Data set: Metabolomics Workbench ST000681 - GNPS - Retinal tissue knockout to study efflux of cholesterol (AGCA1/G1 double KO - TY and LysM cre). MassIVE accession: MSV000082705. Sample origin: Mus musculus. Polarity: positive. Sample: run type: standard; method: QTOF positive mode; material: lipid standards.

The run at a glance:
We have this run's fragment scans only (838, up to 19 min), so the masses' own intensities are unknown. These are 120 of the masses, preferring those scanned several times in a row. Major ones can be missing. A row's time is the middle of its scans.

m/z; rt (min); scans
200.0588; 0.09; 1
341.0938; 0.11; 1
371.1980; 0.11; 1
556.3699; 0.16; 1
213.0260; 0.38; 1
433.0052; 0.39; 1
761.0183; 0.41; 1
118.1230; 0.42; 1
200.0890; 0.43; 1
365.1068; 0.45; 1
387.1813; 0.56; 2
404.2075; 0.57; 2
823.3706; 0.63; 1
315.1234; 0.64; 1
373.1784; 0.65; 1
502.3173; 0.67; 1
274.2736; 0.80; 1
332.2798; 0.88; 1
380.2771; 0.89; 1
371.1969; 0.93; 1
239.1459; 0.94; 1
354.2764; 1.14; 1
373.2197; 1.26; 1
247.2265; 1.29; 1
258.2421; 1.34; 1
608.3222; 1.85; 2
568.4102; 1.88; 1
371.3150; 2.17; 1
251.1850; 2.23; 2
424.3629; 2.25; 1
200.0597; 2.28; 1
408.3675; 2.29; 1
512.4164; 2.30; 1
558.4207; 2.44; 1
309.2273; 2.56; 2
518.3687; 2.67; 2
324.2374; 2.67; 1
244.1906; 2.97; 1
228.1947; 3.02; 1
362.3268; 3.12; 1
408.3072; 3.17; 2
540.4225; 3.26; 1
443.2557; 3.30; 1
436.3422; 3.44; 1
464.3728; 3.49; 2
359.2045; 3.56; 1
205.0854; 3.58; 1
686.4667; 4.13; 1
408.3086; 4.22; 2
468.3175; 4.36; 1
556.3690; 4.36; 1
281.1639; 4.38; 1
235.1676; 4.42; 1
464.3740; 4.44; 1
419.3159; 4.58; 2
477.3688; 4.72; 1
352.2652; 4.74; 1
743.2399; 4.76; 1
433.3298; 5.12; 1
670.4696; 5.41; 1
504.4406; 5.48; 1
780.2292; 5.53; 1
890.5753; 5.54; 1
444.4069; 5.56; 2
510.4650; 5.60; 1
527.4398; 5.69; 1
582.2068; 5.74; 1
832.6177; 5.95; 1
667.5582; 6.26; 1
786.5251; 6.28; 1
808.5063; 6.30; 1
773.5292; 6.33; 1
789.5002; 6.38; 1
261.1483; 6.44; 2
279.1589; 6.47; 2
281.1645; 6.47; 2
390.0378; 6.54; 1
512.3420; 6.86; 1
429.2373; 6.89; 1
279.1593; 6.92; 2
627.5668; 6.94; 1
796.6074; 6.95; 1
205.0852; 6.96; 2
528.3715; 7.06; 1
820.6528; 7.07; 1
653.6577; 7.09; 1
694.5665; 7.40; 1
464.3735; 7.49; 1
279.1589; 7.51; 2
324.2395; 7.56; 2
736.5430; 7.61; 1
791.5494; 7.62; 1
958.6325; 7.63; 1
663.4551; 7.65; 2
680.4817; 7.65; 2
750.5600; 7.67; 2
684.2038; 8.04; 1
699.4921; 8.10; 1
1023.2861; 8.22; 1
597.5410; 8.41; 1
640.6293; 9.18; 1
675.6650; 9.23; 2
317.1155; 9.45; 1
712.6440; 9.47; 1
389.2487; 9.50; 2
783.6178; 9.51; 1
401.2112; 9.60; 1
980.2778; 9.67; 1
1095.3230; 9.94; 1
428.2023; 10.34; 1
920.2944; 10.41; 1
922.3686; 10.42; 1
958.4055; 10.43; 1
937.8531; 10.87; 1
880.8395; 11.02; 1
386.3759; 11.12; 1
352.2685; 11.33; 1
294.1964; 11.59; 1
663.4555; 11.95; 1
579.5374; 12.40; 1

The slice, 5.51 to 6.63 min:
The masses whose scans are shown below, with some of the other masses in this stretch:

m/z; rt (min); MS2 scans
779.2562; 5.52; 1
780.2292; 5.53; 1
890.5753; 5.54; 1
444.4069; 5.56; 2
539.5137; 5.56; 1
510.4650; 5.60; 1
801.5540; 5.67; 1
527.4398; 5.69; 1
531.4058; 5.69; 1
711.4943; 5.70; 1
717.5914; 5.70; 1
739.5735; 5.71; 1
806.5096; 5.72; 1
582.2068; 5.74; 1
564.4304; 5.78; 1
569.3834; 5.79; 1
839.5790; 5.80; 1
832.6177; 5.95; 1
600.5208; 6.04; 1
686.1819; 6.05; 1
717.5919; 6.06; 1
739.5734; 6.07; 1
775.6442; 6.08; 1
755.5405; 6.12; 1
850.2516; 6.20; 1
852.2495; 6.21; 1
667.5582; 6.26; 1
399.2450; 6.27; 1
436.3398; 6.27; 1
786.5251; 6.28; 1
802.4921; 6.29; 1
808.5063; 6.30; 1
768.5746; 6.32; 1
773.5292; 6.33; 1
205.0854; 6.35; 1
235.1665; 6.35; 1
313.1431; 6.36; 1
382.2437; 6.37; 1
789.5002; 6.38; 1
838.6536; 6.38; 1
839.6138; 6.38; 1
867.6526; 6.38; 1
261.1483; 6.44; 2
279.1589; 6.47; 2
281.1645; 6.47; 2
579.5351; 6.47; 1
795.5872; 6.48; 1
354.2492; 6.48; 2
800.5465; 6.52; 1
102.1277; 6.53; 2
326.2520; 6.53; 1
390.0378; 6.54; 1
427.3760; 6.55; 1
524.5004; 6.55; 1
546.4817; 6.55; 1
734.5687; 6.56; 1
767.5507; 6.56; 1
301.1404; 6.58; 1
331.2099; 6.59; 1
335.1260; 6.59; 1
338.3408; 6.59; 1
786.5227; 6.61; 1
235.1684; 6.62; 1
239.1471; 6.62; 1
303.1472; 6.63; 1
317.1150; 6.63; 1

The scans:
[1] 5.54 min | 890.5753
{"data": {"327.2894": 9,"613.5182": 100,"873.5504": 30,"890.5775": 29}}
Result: Likely formula C46H81O13P ([M+NH4]+, ion C46H85NO13P+). Class: Glycerophospholipids.
Fragment ions: 327.2894 C20H39O3+; 613.5182 C40H69O4+; 873.5504 C46H82O13P+ (loss of NH3); 890.5775 C46H85NO13P+ precursor

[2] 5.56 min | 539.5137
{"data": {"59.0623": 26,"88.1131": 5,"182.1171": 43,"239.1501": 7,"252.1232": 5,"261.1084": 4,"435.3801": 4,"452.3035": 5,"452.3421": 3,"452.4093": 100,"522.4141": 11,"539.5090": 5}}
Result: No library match. Candidate ion formulas, none certain: C33H67N2O3+, score 0.40.

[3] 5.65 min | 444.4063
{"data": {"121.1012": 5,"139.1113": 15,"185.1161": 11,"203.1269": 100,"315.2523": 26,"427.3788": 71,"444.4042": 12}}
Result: The ion is C26H54NO4+. Class: Fatty Acyls.
Fragment ions: 121.1012 C9H13+; 139.1113 C9H15O+; 185.1161 C10H17O3+; 203.1269 C10H19O4+; 315.2523 C18H35O4+; 427.3788 C26H51O4+ (loss of NH3); 444.4042 C26H54NO4+ precursor

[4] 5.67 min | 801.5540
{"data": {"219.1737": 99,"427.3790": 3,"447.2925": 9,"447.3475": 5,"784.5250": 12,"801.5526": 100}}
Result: Tentatively Irganox 3114, CC(C)(C)c1cc(Cn2c(=O)n(Cc3cc(C(C)(C)C)c(O)c(C(C)(C)C)c3)c(=O)n(Cc3cc(C(C)(C)C)c(O)c(C(C)(C)C)c3)c2=O)cc(C(C)(C)C)c1O (C48H69N3O6, [M+NH4]+). Class: Benzene and substituted derivatives.
Fragment ions: 219.1737 C15H23O+; 447.2925 C24H39N4O4+; 784.5250 C48H70N3O6+ (loss of NH3); 801.5526 C48H73N4O6+ precursor
Structure candidates for C48H69N3O6 [M+NH4]+, most likely first: Irganox 3114, CC(C)(C)c1cc(Cn2c(=O)n(Cc3cc(C(C)(C)C)c(O)c(C(C)(C)C)c3)c(=O)n(Cc3cc(C(C)(C)C)c(O)c(C(C)(C)C)c3)c2=O)cc(C(C)(C)C)c1O: 0.63; none of these: 0.37

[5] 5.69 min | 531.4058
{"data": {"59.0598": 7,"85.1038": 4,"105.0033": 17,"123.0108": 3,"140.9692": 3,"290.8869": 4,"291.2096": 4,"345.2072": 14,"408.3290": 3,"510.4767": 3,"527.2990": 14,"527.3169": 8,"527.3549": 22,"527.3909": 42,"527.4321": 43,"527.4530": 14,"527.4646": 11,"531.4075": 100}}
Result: The ion is C33H55O5+. A better scan would help confirm this. Some main peaks are unassigned, so the spectrum may be mixed.

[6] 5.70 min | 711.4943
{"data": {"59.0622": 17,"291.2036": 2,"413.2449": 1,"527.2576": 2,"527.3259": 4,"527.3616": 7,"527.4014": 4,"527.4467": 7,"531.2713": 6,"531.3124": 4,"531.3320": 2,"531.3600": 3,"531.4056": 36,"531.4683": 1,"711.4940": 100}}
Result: Ion formula probably C42H67N2O7+. This ion alone may not settle the call.
Fragment ions: 527.4014 C29H55N2O6+; 527.4467 C35H59O3+; 531.3320 C31H47O7+; 531.4056 C33H55O5+; 711.4940 C42H67N2O7+ precursor

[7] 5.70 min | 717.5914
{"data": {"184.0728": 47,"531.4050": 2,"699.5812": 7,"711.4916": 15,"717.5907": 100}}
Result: SM 35:1;O2, C40H81N2O6P, [M+H]+; sphingomyelin by its class-specific fragments. Sum composition; the individual chains are not resolved.
Fragment ions: 184.0728 C5H15NO4P+; 699.5812 C40H80N2O5P+ (loss of H2O); 717.5907 C40H82N2O6P+ precursor

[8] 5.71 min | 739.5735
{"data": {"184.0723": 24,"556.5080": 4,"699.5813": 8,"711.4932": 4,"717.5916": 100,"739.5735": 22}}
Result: Appears at about the same time as scan 7, and together they fit one molecule, C40H81N2O6P, as [M+H]+ there and [M+Na]+ here. That would make the ion C40H81N2NaO6P+.

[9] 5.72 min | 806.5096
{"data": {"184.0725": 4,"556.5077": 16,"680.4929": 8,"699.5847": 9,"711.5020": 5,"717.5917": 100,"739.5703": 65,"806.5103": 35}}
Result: Comes out with scan 4, and together they fit one molecule, C48H69N3O6, as [M+NH4]+ there and [M+Na]+ here. The ion is then C48H69N3NaO6+.

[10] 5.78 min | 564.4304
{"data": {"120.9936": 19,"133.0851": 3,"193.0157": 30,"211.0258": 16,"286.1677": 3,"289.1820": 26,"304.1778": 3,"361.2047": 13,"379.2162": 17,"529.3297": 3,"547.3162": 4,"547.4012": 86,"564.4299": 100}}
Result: [M+NH4]+ of C30H58O6S; a weak lead is Propanoic acid, 3,3'-sulfonylbis-, didodecyl ester, CCCCCCCCCCCCOC(=O)CCS(=O)(=O)CCC(=O)OCCCCCCCCCCCC or something close to it.
Fragment ions: 193.0157 C6H9O5S+; 211.0258 C6H11O6S+; 289.1820 C15H29O3S+; 379.2162 C18H35O6S+; 547.4012 C30H59O6S+ (loss of NH3); 564.4299 C30H62NO6S+ precursor

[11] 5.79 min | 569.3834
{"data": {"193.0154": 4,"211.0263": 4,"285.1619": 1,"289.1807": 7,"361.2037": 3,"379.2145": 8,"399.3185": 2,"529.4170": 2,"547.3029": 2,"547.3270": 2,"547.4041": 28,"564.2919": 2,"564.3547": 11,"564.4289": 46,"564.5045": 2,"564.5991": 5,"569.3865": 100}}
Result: Comes out with scan 10, and the two masses fit one molecule, C30H58O6S, as [M+NH4]+ there and [M+Na]+ here. That would make the ion C30H58NaO6S+.

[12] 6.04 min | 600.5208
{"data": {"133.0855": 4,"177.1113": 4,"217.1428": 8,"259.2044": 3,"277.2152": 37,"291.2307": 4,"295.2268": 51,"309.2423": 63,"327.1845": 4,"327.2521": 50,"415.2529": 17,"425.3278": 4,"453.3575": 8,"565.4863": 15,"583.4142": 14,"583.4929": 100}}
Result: Likely formula C35H66O6 ([M+NH4]+, ion C35H70NO6+).
Fragment ions: 217.1428 C11H21O4+; 277.2152 C18H29O2+; 291.2307 C19H31O2+; 295.2268 C18H31O3+; 309.2423 C19H33O3+; 327.2521 C19H35O4+; 583.4929 C35H67O6+ (loss of NH3)

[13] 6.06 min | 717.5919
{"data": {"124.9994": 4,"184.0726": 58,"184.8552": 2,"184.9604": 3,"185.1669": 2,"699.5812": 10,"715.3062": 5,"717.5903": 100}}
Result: [M+H]+ of SM 35:1;O2, C40H81N2O6P (rule-based lipid annotation). Sum composition; the individual chains are not resolved.
Fragment ions: 124.9994 C2H6O4P+; 184.0726 C5H15NO4P+; 699.5812 C40H80N2O5P+ (loss of H2O); 717.5903 C40H82N2O6P+ precursor

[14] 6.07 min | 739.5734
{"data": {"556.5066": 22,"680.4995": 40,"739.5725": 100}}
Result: Appears at about the same time as scan 13, and the two masses fit one molecule, C40H81N2O6P, as [M+H]+ there and [M+Na]+ here. So this ion is probably C40H81N2NaO6P+.
Fragment ions: 680.4995 C37H72NNaO6P+ (loss of C3H9N); 739.5725 C40H81N2NaO6P+ precursor

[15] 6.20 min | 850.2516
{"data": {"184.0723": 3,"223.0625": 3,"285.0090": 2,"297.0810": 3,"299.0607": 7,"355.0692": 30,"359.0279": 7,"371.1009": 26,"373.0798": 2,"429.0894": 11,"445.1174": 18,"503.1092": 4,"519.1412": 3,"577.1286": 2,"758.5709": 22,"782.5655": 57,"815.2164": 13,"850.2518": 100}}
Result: Reads as siloxane background ion. A better scan would help confirm this.

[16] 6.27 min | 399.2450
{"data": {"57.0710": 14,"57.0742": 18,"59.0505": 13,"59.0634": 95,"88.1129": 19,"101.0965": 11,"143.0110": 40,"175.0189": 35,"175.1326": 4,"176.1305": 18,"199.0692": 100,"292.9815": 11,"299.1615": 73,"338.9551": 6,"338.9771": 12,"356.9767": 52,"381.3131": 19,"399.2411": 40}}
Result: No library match. No formula scored well. Fragments with one fitting formula: 88.1129 C5H14N+, 57.0710 C4H9+.

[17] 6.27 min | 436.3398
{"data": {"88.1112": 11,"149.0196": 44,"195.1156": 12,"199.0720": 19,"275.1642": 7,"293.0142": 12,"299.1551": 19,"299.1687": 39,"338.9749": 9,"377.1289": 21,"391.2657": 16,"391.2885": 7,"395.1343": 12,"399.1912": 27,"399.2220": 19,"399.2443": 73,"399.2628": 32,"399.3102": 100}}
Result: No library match. No formula scored well. Fragments with one fitting formula: 88.1112 C5H14N+.

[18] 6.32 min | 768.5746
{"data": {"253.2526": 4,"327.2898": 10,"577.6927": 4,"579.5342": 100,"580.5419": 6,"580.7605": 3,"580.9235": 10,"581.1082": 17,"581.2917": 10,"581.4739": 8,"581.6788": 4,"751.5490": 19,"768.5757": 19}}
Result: Fragments are those of a phosphatidylglycerol (or its isomer BMP). Mass fits PG 34:0, C40H79O10P, as [M+NH4]+.
Fragment ions: 253.2526 C17H33O+; 327.2898 C20H39O3+; 579.5342 C37H71O4+; 751.5490 C40H80O10P+ (loss of NH3); 768.5757 C40H83NO10P+ precursor

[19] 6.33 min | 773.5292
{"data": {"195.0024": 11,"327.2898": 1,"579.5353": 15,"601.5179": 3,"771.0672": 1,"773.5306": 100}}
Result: Appears at about the same time as scan 18, and the two masses fit one molecule, C40H79O10P, as [M+NH4]+ there and [M+Na]+ here. That would make the ion C40H79NaO10P+.
Fragment ions: 195.0024 C3H9NaO6P+; 773.5306 C40H79NaO10P+ precursor

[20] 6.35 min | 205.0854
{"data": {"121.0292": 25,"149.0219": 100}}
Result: The ion is C12H13O3+. Class: Benzene and substituted derivatives. Possibly formed in the source.
Fragment ions: 121.0292 C7H5O2+ (loss of C5H8O); 149.0219 C8H5O3+ (loss of C4H8)

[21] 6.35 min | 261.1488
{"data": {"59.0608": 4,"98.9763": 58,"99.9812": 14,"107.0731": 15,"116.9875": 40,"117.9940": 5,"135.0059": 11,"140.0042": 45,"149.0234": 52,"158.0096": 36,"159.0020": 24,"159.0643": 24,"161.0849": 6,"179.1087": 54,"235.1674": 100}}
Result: Ion formula probably C16H21O3+. This ion alone may not settle the call. Some main peaks are unassigned, so the spectrum may be mixed.

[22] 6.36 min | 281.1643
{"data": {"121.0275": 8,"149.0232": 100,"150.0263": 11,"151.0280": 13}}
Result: Ion formula probably C16H23O4+. What was isolated is the M+2 isotope of that ion.

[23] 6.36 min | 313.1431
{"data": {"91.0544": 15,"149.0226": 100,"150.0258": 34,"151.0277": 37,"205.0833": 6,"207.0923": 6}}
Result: [M+H]+ of C19H20O4; probably Benzyl butyl phthalate, CCCCOC(=O)c1ccccc1C(=O)OCc1ccccc1 or a near isomer. Class: Benzene and substituted derivatives.
Fragment ions: 91.0544 C7H7+; 149.0226 C8H5O3+
Structure candidates for C19H20O4 [M+H]+, most likely first: Benzyl butyl phthalate, CCCCOC(=O)c1ccccc1C(=O)OCc1ccccc1: 0.19; 1-O-butyl 2-O-(3-methylphenyl) benzene-1,2-dicarboxylate, CCCCOC(=O)c1ccccc1C(=O)Oc1cccc(C)c1: 0.06; 1-O-butyl 2-O-(2-methylphenyl) benzene-1,2-dicarboxylate, CCCCOC(=O)c1ccccc1C(=O)Oc1ccccc1C: 0.03; none of these: 0.72

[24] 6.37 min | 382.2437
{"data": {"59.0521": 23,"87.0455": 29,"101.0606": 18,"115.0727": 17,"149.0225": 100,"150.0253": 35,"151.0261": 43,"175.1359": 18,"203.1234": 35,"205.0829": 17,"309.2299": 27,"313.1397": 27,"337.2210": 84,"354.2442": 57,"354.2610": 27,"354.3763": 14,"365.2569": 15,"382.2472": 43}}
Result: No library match. No formula scored well. Neutral losses: CH3NO to 337.2210. Fragments with one fitting formula: 101.0606 C5H9O2+.

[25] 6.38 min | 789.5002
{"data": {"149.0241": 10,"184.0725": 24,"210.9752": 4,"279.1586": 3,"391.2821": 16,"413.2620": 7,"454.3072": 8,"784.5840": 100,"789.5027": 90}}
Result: Appears at about the same time as scan 18, and the two masses fit one molecule, C40H79O10P, as [M+NH4]+ there and [M+K]+ here. So this ion is probably C40H79KO10P+.

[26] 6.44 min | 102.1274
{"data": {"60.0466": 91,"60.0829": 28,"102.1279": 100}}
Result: Ion formula probably C6H16N+.

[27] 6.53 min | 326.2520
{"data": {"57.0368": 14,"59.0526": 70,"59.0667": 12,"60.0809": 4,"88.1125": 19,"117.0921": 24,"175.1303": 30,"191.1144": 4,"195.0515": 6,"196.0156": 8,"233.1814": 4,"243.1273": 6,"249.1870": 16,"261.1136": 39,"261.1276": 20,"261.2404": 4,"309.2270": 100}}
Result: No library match. No formula scored well. Fragments with one fitting formula: 117.0921 C6H13O2+, 88.1125 C5H14N+.

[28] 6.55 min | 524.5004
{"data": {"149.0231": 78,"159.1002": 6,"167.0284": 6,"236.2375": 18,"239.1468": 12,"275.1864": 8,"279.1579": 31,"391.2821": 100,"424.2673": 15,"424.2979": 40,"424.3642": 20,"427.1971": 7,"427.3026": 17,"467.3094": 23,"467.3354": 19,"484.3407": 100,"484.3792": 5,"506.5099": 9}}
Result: Ion formula probably C33H66NO3+. A better scan would help confirm this. Some main peaks are unassigned, so the spectrum may be mixed.

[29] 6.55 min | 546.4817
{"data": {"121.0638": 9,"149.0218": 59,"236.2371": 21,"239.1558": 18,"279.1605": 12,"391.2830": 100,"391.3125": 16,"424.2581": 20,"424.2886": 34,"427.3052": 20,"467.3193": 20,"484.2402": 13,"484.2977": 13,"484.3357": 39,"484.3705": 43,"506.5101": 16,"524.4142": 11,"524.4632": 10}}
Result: Ion formula probably C33H65NNaO3+. This ion alone may not settle the call. Some main peaks are unassigned, so the spectrum may be mixed.

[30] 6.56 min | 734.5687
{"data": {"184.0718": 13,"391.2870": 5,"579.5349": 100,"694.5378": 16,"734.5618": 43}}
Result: Likely formula C40H80NO8P ([M+H]+, ion C40H81NO8P+). Class: Glycerophospholipids.
Fragment ions: 184.0718 C5H15NO4P+; 579.5349 C37H71O4+; 694.5378 C37H77NO8P+ (loss of C3H4); 734.5618 C40H81NO8P+ precursor

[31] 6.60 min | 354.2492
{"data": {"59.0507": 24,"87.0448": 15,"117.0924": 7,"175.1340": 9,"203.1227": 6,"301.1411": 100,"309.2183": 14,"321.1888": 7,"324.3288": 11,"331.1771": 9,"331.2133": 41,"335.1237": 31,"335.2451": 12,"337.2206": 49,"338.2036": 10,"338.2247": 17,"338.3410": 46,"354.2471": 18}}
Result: The ion is C16H36NO7+. A better scan would help confirm this. Some main peaks are unassigned, so the spectrum may be mixed.

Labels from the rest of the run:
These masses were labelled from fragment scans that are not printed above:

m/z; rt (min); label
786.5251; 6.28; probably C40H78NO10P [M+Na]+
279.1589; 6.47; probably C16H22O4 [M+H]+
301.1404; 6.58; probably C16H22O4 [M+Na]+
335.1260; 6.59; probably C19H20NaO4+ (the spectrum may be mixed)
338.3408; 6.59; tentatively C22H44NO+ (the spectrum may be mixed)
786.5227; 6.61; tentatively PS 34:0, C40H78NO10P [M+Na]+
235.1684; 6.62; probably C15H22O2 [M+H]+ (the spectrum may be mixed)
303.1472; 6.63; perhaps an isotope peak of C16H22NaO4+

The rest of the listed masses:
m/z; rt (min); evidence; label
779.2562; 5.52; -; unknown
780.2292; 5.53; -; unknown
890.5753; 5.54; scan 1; probably C46H81O13P [M+NH4]+
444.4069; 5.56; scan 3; C26H54NO4+
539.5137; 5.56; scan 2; unknown
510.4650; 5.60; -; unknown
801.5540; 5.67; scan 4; tentatively Irganox 3114, C48H69N3O6 [M+NH4]+, usually a lab contaminant
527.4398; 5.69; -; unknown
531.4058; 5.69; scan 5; probably C33H55O5+ (the spectrum may be mixed)
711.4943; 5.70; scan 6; tentatively C42H67N2O7+
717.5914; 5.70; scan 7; SM 35:1;O2, C40H81N2O6P [M+H]+
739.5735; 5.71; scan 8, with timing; probably [M+Na]+ of the molecule that gives 717.5914 (SM 35:1;O2)
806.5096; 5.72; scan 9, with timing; probably [M+Na]+ of the molecule that gives 801.5540 (tentatively Irganox 3114), usually a lab contaminant
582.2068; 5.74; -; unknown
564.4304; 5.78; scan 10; tentatively Propanoic acid, 3,3'-sulfonylbis-, didodecyl ester or an isomer, C30H58O6S [M+NH4]+, usually a lab contaminant
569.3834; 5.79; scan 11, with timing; probably [M+Na]+ of the molecule that gives 564.4304 (C30H58O6S), usually a lab contaminant
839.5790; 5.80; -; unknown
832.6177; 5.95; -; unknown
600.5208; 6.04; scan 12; probably C35H66O6 [M+NH4]+
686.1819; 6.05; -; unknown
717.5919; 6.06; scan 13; SM 35:1;O2, C40H81N2O6P [M+H]+
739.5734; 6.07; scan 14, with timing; probably [M+Na]+ of the molecule that gives 717.5919 (SM 35:1;O2)
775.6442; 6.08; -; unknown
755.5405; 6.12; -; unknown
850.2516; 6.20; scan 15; probably a siloxane background ion
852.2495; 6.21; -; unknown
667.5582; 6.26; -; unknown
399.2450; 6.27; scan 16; unknown
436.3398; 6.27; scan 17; unknown
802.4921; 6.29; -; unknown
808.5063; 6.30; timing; probably [M+2Na-H]+ of the molecule that gives 786.5251 (C40H78NO10P)
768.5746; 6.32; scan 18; PG 34:0 or its isomer BMP, C40H79O10P [M+NH4]+
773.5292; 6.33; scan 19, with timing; probably [M+Na]+ of the molecule that gives 768.5746 (PG 34:0 or its isomer BMP)
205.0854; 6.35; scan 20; C12H13O3+
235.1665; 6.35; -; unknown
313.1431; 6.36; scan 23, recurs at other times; likely Benzyl butyl phthalate or an isomer, C19H20O4 [M+H]+, usually a lab contaminant (perhaps background, or a peak's tail)
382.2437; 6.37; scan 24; unknown
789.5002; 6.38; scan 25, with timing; probably [M+K]+ of the molecule that gives 768.5746 (PG 34:0 or its isomer BMP)
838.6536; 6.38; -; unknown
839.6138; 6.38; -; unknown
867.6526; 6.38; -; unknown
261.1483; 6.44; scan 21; tentatively C16H21O3+ (the spectrum may be mixed)
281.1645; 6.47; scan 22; perhaps an isotope peak of C16H23O4+
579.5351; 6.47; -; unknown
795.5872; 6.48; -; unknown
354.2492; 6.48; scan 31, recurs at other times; probably C16H36NO7+ (the spectrum may be mixed) (perhaps background, or a peak's tail)
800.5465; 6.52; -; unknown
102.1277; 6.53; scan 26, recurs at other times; tentatively C6H16N+ (perhaps background, or a peak's tail)
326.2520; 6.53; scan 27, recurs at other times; unknown (perhaps background, or a peak's tail)
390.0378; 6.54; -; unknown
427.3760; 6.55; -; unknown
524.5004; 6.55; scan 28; tentatively C33H66NO3+ (the spectrum may be mixed)
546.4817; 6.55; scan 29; tentatively C33H65NNaO3+ (the spectrum may be mixed)
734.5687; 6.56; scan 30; probably C40H80NO8P [M+H]+
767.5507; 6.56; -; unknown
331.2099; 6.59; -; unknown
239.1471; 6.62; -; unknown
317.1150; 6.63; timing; probably [M+K]+ of the molecule that gives 301.1404 (C16H22O4)

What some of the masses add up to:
- At 5.67 min, 2 masses probably come from one molecule, tentatively Irganox 3114 (C48H69N3O6), usually a lab contaminant: 801.5540 [M+NH4]+ and 806.5096 [M+Na]+.
- At 5.70 min, 2 masses probably come from one molecule, SM 35:1;O2 (C40H81N2O6P): 717.5914 [M+H]+ and 739.5735 [M+Na]+.
- At 5.78 min, 2 masses probably come from one molecule, tentatively Propanoic acid, 3,3'-sulfonylbis-, didodecyl ester or an isomer (C30H58O6S), usually a lab contaminant: 564.4304 [M+NH4]+ and 569.3834 [M+Na]+.
- At 6.06 min, 2 masses probably come from one molecule, SM 35:1;O2 (C40H81N2O6P): 717.5919 [M+H]+ and 739.5734 [M+Na]+.
- At 6.28 min, 2 masses probably come from one molecule, C40H78NO10P: 786.5251 [M+Na]+ and 808.5063 [M+2Na-H]+.
- At 6.32 min, 3 masses probably come from one molecule, PG 34:0 or its isomer BMP (C40H79O10P): 768.5746 [M+NH4]+, 773.5292 [M+Na]+ and 789.5002 [M+K]+.
- At 6.58 min, 2 masses probably come from one molecule, C16H22O4: 301.1404 [M+Na]+ and 317.1150 [M+K]+.